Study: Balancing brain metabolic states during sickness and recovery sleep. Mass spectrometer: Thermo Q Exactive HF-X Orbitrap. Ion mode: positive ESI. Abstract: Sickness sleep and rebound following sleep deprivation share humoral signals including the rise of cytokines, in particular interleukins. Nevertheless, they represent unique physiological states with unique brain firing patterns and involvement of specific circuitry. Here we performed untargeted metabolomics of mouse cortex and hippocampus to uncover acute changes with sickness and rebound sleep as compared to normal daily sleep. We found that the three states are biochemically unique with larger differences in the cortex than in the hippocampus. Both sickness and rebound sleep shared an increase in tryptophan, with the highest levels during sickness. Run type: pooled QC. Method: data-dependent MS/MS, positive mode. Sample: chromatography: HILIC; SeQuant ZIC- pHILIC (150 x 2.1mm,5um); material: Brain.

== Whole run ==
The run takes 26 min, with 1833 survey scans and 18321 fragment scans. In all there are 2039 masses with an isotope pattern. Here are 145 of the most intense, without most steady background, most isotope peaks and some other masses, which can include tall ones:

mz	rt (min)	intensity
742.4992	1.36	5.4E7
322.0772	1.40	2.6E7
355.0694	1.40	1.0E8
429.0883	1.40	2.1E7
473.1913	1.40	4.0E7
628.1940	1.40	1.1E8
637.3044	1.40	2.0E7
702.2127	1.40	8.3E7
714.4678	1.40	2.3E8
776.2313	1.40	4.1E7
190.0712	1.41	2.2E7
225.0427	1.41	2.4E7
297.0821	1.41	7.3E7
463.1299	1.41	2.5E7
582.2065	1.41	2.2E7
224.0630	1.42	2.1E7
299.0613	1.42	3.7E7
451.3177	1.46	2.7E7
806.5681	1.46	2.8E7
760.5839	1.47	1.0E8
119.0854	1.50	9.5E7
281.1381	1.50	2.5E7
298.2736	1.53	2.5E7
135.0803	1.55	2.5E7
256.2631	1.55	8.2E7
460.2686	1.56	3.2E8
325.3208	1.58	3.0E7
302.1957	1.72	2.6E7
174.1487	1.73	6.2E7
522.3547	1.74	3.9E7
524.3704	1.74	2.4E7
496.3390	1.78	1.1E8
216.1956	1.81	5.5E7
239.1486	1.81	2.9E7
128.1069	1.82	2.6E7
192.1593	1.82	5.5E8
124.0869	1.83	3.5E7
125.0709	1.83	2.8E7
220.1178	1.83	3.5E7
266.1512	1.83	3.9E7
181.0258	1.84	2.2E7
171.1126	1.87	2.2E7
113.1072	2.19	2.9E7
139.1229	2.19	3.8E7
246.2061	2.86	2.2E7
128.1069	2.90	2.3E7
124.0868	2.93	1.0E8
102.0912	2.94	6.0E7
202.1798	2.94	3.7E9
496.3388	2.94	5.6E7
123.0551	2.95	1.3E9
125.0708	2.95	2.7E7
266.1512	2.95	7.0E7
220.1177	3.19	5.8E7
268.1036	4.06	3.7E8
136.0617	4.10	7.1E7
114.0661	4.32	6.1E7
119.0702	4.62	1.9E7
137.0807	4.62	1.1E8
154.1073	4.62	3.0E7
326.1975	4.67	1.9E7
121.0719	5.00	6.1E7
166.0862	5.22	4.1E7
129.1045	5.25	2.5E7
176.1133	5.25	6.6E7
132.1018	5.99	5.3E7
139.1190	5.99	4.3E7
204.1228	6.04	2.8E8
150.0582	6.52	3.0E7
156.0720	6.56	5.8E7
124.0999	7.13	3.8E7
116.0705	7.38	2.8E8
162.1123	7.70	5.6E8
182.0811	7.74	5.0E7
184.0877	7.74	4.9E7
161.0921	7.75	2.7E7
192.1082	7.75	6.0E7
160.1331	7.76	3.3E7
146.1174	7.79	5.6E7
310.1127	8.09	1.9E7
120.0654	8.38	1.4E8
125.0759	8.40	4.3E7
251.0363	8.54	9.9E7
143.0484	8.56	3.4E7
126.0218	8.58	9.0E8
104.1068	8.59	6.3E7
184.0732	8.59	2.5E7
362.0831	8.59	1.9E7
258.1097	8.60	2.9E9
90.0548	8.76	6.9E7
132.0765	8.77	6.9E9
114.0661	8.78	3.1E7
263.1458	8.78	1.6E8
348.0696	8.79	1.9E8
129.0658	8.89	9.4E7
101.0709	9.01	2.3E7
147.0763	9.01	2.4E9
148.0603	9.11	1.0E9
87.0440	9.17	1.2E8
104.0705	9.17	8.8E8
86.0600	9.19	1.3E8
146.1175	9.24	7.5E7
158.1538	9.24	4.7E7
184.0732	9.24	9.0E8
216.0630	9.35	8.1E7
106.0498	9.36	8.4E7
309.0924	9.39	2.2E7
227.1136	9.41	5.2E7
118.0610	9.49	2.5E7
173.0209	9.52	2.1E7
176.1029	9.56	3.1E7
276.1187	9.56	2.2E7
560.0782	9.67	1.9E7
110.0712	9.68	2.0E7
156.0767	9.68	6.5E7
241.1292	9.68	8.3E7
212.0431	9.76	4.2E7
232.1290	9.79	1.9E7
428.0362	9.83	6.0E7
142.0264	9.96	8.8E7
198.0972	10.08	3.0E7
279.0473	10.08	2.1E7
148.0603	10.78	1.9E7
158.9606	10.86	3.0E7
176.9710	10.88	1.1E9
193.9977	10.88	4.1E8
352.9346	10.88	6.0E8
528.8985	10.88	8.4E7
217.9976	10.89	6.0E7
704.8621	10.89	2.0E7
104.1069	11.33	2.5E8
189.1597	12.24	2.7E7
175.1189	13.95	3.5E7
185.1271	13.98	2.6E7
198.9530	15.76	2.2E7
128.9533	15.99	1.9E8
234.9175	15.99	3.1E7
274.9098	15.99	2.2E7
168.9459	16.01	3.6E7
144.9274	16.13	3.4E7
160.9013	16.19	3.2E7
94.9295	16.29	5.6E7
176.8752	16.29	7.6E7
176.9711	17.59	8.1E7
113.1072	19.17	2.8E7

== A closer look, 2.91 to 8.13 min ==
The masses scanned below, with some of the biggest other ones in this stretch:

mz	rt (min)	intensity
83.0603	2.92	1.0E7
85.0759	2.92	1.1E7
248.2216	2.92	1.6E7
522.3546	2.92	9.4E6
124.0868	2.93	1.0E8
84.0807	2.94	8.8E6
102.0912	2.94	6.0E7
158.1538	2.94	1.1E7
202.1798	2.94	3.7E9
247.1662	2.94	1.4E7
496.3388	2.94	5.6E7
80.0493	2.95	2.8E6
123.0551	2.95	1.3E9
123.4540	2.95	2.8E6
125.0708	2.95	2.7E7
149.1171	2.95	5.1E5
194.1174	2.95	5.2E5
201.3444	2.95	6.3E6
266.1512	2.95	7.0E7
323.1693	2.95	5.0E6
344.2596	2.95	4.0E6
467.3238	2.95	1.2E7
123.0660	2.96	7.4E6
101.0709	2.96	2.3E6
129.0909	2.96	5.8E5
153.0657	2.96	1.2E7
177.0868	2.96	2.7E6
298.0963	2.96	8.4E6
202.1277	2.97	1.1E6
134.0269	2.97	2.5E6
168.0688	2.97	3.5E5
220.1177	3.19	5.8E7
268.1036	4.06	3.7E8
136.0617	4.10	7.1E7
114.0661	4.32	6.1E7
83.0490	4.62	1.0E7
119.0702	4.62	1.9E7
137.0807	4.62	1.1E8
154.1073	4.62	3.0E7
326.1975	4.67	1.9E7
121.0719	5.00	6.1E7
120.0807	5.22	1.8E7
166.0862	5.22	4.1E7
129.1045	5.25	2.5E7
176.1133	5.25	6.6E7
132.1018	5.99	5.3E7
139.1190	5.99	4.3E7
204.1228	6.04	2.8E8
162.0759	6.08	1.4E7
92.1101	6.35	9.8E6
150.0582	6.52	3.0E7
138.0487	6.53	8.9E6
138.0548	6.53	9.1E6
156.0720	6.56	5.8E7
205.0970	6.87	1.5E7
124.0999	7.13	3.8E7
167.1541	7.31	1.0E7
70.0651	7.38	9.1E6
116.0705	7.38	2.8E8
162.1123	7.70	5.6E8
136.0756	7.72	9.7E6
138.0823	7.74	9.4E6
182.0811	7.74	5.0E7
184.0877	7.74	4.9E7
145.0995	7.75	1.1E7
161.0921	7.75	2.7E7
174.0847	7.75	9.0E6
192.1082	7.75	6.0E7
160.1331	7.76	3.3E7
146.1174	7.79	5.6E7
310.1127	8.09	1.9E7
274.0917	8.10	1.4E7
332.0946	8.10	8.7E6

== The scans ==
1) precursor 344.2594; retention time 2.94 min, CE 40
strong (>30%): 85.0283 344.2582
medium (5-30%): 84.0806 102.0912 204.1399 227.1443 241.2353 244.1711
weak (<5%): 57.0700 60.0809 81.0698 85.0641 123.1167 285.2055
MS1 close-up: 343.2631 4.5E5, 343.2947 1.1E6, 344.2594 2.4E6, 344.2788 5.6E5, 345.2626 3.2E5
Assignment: Low-mass fragments fit 123.1167 C9H15+, 102.0912 C5H12NO+, 85.0283 C4H5O2+, 84.0806 C5H10N+, 81.0698 C6H9+, 60.0809 C3H10N+, 57.0700 C4H9+. Often a marker: 85.0283 (the acylcarnitine marker); isomers are possible.

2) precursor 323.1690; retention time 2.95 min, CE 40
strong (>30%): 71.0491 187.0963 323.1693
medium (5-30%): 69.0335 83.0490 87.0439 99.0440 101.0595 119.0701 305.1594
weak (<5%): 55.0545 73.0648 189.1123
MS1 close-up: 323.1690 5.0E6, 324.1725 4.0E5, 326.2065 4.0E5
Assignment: Best ion formula, uncertain: C14H27O8+.
Assigned peaks: 323.1693 C14H27O8+ (precursor); 305.1594 C14H25O7+ (H2O lost); 187.0963 C9H15O4+; 119.0701 C5H11O3+; 101.0595 C5H9O2+; 99.0440 C5H7O2+; 87.0439 C4H7O2+; 83.0490 C5H7O+; 73.0648 C4H9O+; 71.0491 C4H7O+; 69.0335 C4H5O+; 55.0545 C4H7+
Chance of each structure for C14H26O8 [M+H]+: C=C(C)C(=O)OCC(CO)(CO)COCC(CO)(CO)CO (12%); OCC1(CO)COC(CCC2OCC(CO)(CO)CO2)OC1 (in silico) (3%); other (85%)

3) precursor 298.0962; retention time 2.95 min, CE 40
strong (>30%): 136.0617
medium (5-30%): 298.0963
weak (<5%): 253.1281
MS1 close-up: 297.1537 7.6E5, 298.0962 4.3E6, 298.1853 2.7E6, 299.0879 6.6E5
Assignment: [M+H]+, C11H15N5O3S, CSCC1OC(n2cnc3c(N)ncnc32)C(O)C1O, 5'-methylthioadenosine [level 2].
Assigned peaks: 298.0963 C11H16N5O3S+ (precursor); 136.0617 C5H6N5+ protonated adenine

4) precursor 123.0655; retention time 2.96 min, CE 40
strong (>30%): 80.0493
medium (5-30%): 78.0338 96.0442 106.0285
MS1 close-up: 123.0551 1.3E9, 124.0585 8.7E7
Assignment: Best ion formula, uncertain: C5H7N4+. The spectrum may be mixed.

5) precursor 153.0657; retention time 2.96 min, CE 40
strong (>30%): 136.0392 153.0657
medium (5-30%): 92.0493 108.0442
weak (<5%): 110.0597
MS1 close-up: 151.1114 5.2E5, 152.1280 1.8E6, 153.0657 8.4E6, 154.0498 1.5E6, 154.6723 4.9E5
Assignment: Ion C7H9N2O2+, likely [M+H]+ of C7H8N2O2; structure open.
Assigned peaks: 153.0657 C7H9N2O2+ (precursor); 136.0392 C7H6NO2+ (NH3 lost); 110.0597 C6H8NO+ (HNCO lost); 108.0442 C6H6NO+ (CH3NO lost); 92.0493 C6H6N+ (CH3NO2 lost)
Chance of each structure for C7H8N2O2 [M+H]+: N1-Methyl-4-pyridone-3-carboxamide, Cn1ccc(=O)c(C(N)=O)c1 (30%); 5-methyl-4-oxo-3H-pyridine-3-carboxamide, CC1=CN=CC(C(N)=O)C1=O (9%); 3-Amino-4-hydroxybenzamide, NC(=O)c1ccc(O)c(N)c1 (4%); 6-methyl-4-oxo-1H-pyridine-3-carboxamide, Cc1cc(=O)c(C(N)=O)c[nH]1 (3%); 5-amino-2-hydroxybenzamide, NC(=O)c1cc(N)ccc1O (3%); other (51%)

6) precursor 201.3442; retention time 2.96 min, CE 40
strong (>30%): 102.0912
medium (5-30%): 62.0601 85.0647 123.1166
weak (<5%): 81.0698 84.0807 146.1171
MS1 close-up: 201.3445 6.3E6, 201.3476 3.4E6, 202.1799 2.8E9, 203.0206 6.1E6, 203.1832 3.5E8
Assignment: Unassigned.

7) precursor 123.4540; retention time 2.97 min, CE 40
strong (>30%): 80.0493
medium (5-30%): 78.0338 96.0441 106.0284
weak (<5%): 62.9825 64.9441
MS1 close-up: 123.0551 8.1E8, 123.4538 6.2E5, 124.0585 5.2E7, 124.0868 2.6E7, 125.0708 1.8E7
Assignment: No confident match or formula. The spectrum may be mixed.

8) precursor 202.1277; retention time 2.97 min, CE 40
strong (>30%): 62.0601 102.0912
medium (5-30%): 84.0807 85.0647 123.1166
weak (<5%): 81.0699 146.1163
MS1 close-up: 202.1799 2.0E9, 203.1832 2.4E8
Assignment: Low-mass fragments fit 123.1166 C9H15+, 102.0912 C5H12NO+, 85.0647 C5H9O+, 84.0807 C5H10N+, 62.0601 C2H8NO+. The spectrum may be mixed.

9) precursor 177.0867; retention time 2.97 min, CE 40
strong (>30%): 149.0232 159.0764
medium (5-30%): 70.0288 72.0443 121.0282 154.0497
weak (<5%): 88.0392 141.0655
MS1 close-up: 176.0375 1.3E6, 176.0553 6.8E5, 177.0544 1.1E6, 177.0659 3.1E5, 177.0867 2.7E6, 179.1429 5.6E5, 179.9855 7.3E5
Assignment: Composition C6H13N2O4+; not identified further. Some main peaks are unassigned, so the spectrum may be mixed.

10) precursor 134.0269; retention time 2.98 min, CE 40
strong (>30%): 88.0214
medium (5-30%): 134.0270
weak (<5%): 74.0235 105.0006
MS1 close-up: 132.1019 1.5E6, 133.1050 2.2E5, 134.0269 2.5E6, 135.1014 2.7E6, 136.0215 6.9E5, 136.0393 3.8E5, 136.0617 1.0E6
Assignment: [M+H]+ of C4H7NO2S, probably Thiazolidine-4-carboxylic acid, O=C(O)C1CSCN1.
Assigned peaks: 134.0270 C4H8NO2S+ (precursor); 88.0214 C3H6NS+ (CH2O2 lost)
Chance of each structure for C4H7NO2S [M+H]+: Thiazolidine-4-carboxylic acid, O=C(O)C1CSCN1 (85%); other (15%)

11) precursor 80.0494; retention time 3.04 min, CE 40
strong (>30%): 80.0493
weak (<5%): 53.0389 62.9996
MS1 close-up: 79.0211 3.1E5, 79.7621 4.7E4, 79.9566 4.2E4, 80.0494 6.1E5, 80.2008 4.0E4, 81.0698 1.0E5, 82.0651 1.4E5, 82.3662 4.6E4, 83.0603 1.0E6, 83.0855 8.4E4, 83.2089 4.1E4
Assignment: Best ion formula, uncertain: C5H6N+. May be an in-source fragment.

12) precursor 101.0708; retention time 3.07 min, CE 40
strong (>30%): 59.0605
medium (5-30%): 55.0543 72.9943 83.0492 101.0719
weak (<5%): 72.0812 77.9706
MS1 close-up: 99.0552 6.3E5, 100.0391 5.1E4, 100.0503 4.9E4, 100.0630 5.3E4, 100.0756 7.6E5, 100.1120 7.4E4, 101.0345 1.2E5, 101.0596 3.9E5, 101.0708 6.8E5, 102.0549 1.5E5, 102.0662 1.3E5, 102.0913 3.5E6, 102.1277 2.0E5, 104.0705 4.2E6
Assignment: Ion C4H9N2O+, likely [M+H]+ of C4H8N2O; structure open.
Assigned peaks: 101.0719 C4H9N2O+ (precursor); 59.0605 C2H7N2+ (C2H2O lost)

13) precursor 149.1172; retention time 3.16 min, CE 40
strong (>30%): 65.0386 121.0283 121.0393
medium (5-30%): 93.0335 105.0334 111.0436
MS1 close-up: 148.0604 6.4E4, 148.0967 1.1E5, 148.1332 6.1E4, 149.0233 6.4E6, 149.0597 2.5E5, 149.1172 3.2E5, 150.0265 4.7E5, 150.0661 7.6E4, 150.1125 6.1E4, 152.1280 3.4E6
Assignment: Best ion formula, uncertain: C7H17O3+. The spectrum may be mixed.

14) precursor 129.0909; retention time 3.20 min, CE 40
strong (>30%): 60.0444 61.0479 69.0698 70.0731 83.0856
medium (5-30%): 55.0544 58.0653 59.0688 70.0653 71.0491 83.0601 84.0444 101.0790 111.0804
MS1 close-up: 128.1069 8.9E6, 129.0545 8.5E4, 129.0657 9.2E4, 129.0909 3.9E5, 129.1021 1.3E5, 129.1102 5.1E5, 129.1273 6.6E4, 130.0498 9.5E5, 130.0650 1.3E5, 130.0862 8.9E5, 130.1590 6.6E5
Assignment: Neutral losses: CH2O2 to 83.0856, C2H4O2 to 69.0698. Low-mass fragments fit 111.0804 C7H11O+, 84.0444 C4H6NO+, 83.0856 C6H11+, 83.0601 C4H7N2+, 71.0491 C4H7O+, 70.0653 C4H8N+, 69.0698 C5H9+, 60.0444 C2H6NO+, 58.0653 C3H8N+, 55.0544 C4H7+. Often a marker: 84.0444 (glutamate or glutamine fragment); isomers are possible. The spectrum may be mixed.

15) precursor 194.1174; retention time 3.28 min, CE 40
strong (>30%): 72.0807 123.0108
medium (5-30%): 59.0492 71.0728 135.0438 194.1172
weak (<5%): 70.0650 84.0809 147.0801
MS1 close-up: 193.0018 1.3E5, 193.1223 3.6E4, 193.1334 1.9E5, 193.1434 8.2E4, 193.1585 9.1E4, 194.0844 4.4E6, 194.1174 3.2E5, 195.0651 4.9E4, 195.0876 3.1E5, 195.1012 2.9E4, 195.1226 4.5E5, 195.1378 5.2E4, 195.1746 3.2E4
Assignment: Low-mass fragments fit 72.0807 C4H10N+, 59.0492 C3H7O+. The spectrum may be mixed.

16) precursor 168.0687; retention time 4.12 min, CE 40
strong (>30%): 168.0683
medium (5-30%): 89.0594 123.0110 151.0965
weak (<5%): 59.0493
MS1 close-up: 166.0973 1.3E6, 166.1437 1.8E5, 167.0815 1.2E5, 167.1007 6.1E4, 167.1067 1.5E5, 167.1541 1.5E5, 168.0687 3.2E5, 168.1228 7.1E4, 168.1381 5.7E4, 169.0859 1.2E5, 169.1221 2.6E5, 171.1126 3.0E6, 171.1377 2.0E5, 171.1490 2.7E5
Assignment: Best ion formula, uncertain: C5H14NO3S+.
Assigned peaks: 168.0683 C5H14NO3S+ (precursor); 123.0110 C3H7O3S+ (C2H7N lost); 89.0594 C4H9O2+ (CH5NOS lost); 59.0493 C3H7O+

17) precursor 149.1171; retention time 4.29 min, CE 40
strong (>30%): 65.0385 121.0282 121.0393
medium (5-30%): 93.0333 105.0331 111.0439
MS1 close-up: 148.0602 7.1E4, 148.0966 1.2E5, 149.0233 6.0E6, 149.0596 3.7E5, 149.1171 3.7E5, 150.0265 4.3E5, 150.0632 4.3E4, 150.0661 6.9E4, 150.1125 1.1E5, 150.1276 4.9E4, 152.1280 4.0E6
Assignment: Best ion formula, uncertain: C7H17O3+. The spectrum may be mixed.

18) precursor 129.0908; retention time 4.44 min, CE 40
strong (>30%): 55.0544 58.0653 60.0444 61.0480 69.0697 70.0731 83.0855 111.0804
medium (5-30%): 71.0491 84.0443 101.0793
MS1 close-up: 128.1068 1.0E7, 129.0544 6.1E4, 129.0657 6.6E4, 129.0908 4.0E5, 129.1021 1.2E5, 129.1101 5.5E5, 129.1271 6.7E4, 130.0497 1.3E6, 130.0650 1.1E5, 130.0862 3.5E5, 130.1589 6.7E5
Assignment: Ion C7H13O2+, likely [M+H]+ of C7H12O2; structure open. The spectrum may be mixed.

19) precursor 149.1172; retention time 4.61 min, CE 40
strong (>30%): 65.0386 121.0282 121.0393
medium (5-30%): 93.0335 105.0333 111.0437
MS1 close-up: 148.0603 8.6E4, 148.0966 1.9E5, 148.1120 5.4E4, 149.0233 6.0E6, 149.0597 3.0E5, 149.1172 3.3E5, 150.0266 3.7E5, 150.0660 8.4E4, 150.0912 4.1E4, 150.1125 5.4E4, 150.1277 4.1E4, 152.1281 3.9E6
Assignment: Best ion formula, uncertain: C7H17O3+. The spectrum may be mixed.

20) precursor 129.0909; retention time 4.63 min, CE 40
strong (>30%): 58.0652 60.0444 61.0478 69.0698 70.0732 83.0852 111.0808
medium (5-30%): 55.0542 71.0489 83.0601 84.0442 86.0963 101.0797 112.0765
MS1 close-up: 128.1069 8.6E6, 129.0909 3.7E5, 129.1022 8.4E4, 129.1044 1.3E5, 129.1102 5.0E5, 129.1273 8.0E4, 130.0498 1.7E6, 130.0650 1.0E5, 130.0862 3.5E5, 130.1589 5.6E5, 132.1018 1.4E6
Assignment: Neutral losses: H2O to 111.0808, CH2O2 to 83.0852, C2H4O2 to 69.0698. Low-mass fragments fit 111.0808 C7H11O+, 84.0442 C4H6NO+, 83.0852 C6H11+, 83.0601 C4H7N2+, 71.0489 C4H7O+, 69.0698 C5H9+, 60.0444 C2H6NO+, 58.0652 C3H8N+, 55.0542 C4H7+. Often a marker: 84.0442 (glutamate or glutamine fragment); isomers are possible. The spectrum may be mixed.

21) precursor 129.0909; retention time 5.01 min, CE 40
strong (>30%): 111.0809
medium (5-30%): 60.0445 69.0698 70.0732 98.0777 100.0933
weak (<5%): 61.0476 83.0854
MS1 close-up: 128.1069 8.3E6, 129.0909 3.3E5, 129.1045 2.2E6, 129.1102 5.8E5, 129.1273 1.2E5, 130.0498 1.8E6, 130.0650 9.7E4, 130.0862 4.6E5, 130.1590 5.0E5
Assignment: Ion C7H13O2+, likely [M+H]+ of C7H12O2; structure open.
Assigned peaks: 111.0809 C7H11O+ (H2O lost); 69.0698 C5H9+ (C2H4O2 lost)
Chance of each structure for C7H12O2 [M+H]+: 5-propyloxolan-2-one, CCCC1CCC(=O)O1 (20%); 2,6-Heptanedione, CC(=O)CCCC(C)=O (12%); 4-Heptenoic acid, CCC=CCCC(=O)O (10%); Heptan-2,5-dione, CCC(=O)CCC(C)=O (3%); other (55%)

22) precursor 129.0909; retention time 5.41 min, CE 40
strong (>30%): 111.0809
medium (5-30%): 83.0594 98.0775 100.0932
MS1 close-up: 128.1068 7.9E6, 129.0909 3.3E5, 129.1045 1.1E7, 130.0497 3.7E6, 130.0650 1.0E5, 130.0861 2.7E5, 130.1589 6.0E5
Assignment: Ion C7H13O2+, likely [M+H]+ of C7H12O2; structure open.
Assigned peaks: 111.0809 C7H11O+ (H2O lost)
Chance of each structure for C7H12O2 [M+H]+: 5-propyloxolan-2-one, CCCC1CCC(=O)O1 (20%); 2,6-Heptanedione, CC(=O)CCCC(C)=O (12%); 4-Heptenoic acid, CCC=CCCC(=O)O (10%); Heptan-2,5-dione, CCC(=O)CCC(C)=O (3%); other (55%)

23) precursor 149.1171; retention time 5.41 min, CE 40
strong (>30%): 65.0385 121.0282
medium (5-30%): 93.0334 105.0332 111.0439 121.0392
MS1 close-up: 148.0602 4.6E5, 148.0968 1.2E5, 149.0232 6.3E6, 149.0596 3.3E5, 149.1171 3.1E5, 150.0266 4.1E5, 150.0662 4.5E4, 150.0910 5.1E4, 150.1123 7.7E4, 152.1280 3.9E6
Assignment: Best ion formula, uncertain: C7H17O3+. The spectrum may be mixed.

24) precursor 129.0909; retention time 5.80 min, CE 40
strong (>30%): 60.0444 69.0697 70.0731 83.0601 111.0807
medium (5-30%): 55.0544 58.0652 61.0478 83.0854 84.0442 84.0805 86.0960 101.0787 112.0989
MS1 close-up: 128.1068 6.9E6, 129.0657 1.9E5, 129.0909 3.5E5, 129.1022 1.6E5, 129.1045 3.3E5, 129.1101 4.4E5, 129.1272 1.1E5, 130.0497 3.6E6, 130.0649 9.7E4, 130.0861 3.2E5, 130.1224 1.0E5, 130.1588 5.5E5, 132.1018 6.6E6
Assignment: Neutral losses: H2O to 111.0807, C2H4O2 to 69.0697. Low-mass fragments fit 111.0807 C7H11O+, 84.0805 C5H10N+, 84.0442 C4H6NO+, 83.0854 C6H11+, 83.0601 C4H7N2+, 69.0697 C5H9+, 60.0444 C2H6NO+, 58.0652 C3H8N+, 55.0544 C4H7+. Often a marker: 84.0805 (lysine or pipecolate immonium), 84.0442 (glutamate or glutamine fragment); isomers are possible. The spectrum may be mixed.

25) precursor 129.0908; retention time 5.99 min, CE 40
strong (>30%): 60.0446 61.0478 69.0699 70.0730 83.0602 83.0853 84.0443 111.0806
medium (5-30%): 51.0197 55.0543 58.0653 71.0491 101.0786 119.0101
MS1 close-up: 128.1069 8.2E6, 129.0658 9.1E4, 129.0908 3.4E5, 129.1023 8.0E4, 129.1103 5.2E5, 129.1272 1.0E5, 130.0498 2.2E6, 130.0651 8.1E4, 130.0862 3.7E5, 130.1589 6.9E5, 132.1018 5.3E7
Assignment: Ion C7H13O2+, likely [M+H]+ of C7H12O2; structure open. The spectrum may be mixed.

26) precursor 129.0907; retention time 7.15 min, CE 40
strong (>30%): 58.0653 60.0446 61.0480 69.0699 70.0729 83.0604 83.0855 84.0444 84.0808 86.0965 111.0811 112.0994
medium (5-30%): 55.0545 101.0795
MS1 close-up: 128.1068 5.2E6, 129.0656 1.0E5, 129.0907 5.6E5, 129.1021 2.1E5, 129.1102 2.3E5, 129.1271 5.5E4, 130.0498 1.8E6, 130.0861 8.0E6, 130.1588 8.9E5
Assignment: Neutral losses: H2O to 111.0811, CH2O2 to 83.0855, C2H4O2 to 69.0699. Low-mass fragments fit 84.0808 C5H10N+, 84.0444 C4H6NO+, 83.0855 C6H11+, 83.0604 C4H7N2+, 69.0699 C5H9+, 60.0446 C2H6NO+, 58.0653 C3H8N+, 55.0545 C4H7+. Often a marker: 84.0808 (lysine or pipecolate immonium), 84.0444 (glutamate or glutamine fragment); isomers are possible. The spectrum may be mixed.

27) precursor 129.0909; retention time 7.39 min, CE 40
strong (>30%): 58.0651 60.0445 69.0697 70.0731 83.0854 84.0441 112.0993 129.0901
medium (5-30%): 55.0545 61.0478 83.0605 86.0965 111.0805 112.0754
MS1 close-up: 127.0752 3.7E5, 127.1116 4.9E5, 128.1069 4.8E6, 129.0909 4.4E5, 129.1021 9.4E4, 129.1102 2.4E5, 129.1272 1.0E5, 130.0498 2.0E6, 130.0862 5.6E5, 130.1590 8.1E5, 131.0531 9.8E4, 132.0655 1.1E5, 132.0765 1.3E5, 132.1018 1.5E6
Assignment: Neutral losses: H2O to 111.0805, CH2O2 to 83.0854, C2H4O2 to 69.0697. Low-mass fragments fit 111.0805 C7H11O+, 84.0441 C4H6NO+, 83.0854 C6H11+, 83.0605 C4H7N2+, 69.0697 C5H9+, 60.0445 C2H6NO+, 58.0651 C3H8N+, 55.0545 C4H7+. Often a marker: 84.0441 (glutamate or glutamine fragment); isomers are possible.

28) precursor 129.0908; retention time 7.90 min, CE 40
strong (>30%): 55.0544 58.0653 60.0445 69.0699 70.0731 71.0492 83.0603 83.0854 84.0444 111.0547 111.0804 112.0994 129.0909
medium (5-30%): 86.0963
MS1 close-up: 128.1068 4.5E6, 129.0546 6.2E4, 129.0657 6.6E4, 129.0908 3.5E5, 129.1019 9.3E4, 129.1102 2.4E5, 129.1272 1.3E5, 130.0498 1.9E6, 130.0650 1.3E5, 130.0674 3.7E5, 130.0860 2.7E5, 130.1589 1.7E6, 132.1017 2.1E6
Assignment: Neutral losses: H2O to 111.0804, CH2O2 to 83.0854, C2H4O2 to 69.0699. Low-mass fragments fit 111.0804 C7H11O+, 84.0444 C4H6NO+, 83.0854 C6H11+, 83.0603 C4H7N2+, 71.0492 C4H7O+, 69.0699 C5H9+, 60.0445 C2H6NO+, 58.0653 C3H8N+, 55.0544 C4H7+. Often a marker: 84.0444 (glutamate or glutamine fragment); isomers are possible. The spectrum may be mixed.

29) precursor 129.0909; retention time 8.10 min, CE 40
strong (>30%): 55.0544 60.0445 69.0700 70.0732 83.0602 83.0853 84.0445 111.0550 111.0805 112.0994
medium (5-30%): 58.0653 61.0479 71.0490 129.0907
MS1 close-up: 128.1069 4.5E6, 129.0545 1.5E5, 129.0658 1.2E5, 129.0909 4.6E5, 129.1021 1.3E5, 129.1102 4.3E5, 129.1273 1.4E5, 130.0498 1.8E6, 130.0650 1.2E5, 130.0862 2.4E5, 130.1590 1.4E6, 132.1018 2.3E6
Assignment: Neutral losses: H2O to 111.0805, CH2O2 to 83.0853, C2H4O2 to 69.0700. Low-mass fragments fit 111.0805 C7H11O+, 84.0445 C4H6NO+, 83.0853 C6H11+, 83.0602 C4H7N2+, 71.0490 C4H7O+, 69.0700 C5H9+, 60.0445 C2H6NO+, 58.0653 C3H8N+, 55.0544 C4H7+. Often a marker: 84.0445 (glutamate or glutamine fragment); isomers are possible. The spectrum may be mixed.

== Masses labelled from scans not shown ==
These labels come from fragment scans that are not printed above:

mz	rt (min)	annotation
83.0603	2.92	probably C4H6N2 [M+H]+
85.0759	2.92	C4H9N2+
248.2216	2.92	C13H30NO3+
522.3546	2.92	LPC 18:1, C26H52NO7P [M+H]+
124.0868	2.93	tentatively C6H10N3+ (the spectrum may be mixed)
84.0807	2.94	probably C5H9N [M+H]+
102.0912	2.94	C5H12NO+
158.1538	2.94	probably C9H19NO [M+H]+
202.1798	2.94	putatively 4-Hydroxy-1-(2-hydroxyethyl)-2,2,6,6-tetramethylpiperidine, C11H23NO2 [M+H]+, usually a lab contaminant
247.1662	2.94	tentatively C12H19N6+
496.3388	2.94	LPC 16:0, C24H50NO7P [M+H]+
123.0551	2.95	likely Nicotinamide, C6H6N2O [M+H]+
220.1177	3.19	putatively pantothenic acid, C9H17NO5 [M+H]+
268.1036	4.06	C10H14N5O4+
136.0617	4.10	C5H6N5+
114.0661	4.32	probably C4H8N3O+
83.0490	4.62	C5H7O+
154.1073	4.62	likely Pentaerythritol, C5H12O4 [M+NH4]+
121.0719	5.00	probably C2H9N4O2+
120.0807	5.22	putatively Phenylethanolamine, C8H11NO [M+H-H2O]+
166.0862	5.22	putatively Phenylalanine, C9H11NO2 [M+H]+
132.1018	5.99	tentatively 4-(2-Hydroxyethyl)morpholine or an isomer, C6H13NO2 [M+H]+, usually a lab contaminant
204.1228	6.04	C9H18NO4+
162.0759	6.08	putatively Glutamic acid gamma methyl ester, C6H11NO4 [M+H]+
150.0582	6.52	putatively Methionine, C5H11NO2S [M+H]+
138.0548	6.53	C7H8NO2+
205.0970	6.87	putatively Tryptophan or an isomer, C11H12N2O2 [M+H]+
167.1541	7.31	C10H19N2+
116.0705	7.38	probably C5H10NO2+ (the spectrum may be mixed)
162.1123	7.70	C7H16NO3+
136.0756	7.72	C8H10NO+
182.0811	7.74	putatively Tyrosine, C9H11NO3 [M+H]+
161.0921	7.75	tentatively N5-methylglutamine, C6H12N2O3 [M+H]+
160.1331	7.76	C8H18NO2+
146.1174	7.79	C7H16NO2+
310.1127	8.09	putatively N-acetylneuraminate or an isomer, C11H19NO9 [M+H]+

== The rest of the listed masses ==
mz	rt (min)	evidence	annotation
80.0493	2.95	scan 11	tentatively C5H6N+
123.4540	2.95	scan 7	unlabelled
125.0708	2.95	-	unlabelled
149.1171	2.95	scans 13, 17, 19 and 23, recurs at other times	tentatively C7H17O3+ (the spectrum may be mixed) (perhaps background, or a peak's tail)
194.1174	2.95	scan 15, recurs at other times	unlabelled (perhaps background, or a peak's tail)
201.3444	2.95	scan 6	unlabelled
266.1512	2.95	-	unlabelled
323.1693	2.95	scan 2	tentatively C14H27O8+
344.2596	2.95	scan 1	unlabelled
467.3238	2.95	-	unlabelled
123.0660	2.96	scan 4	tentatively C5H7N4+ (the spectrum may be mixed)
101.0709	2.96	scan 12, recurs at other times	probably C4H8N2O [M+H]+ (perhaps background, or a peak's tail)
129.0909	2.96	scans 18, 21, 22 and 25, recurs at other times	probably C7H12O2 [M+H]+ (the spectrum may be mixed) (perhaps background, or a peak's tail)
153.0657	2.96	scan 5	probably C7H8N2O2 [M+H]+
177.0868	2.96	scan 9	probably C6H13N2O4+ (the spectrum may be mixed)
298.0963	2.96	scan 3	putatively 5'-methylthioadenosine, C11H15N5O3S [M+H]+
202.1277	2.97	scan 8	unlabelled
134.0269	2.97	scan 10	likely Thiazolidine-4-carboxylic acid, C4H7NO2S [M+H]+
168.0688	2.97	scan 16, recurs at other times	tentatively C5H14NO3S+ (perhaps background, or a peak's tail)
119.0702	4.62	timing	probably [M+H-H2O]+ of the molecule that gives 154.1073 (likely Pentaerythritol)
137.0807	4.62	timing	probably [M+H]+ of the molecule that gives 154.1073 (likely Pentaerythritol)
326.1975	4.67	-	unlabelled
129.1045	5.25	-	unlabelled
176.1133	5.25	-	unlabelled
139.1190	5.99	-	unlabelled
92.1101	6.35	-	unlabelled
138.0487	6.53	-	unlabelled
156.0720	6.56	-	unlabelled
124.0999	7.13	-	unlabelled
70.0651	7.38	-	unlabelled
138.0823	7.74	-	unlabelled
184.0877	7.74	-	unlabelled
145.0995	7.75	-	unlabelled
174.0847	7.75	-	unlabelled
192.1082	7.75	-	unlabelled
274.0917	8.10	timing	probably [M+H-2H2O]+ of the molecule that gives 310.1127 (putatively N-acetylneuraminate or an isomer)
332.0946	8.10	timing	probably [M+Na]+ of the molecule that gives 310.1127 (putatively N-acetylneuraminate or an isomer)

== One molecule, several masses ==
- At 4.62 min, 3 masses probably come from one molecule, likely Pentaerythritol (C5H12O4): 154.1073 [M+NH4]+, 137.0807 [M+H]+ and 119.0702 [M+H-H2O]+.
- At 8.09 min, 3 masses probably come from one molecule, putatively N-acetylneuraminate or an isomer (C11H19NO9): 310.1127 [M+H]+, 332.0946 [M+Na]+ and 274.0917 [M+H-2H2O]+.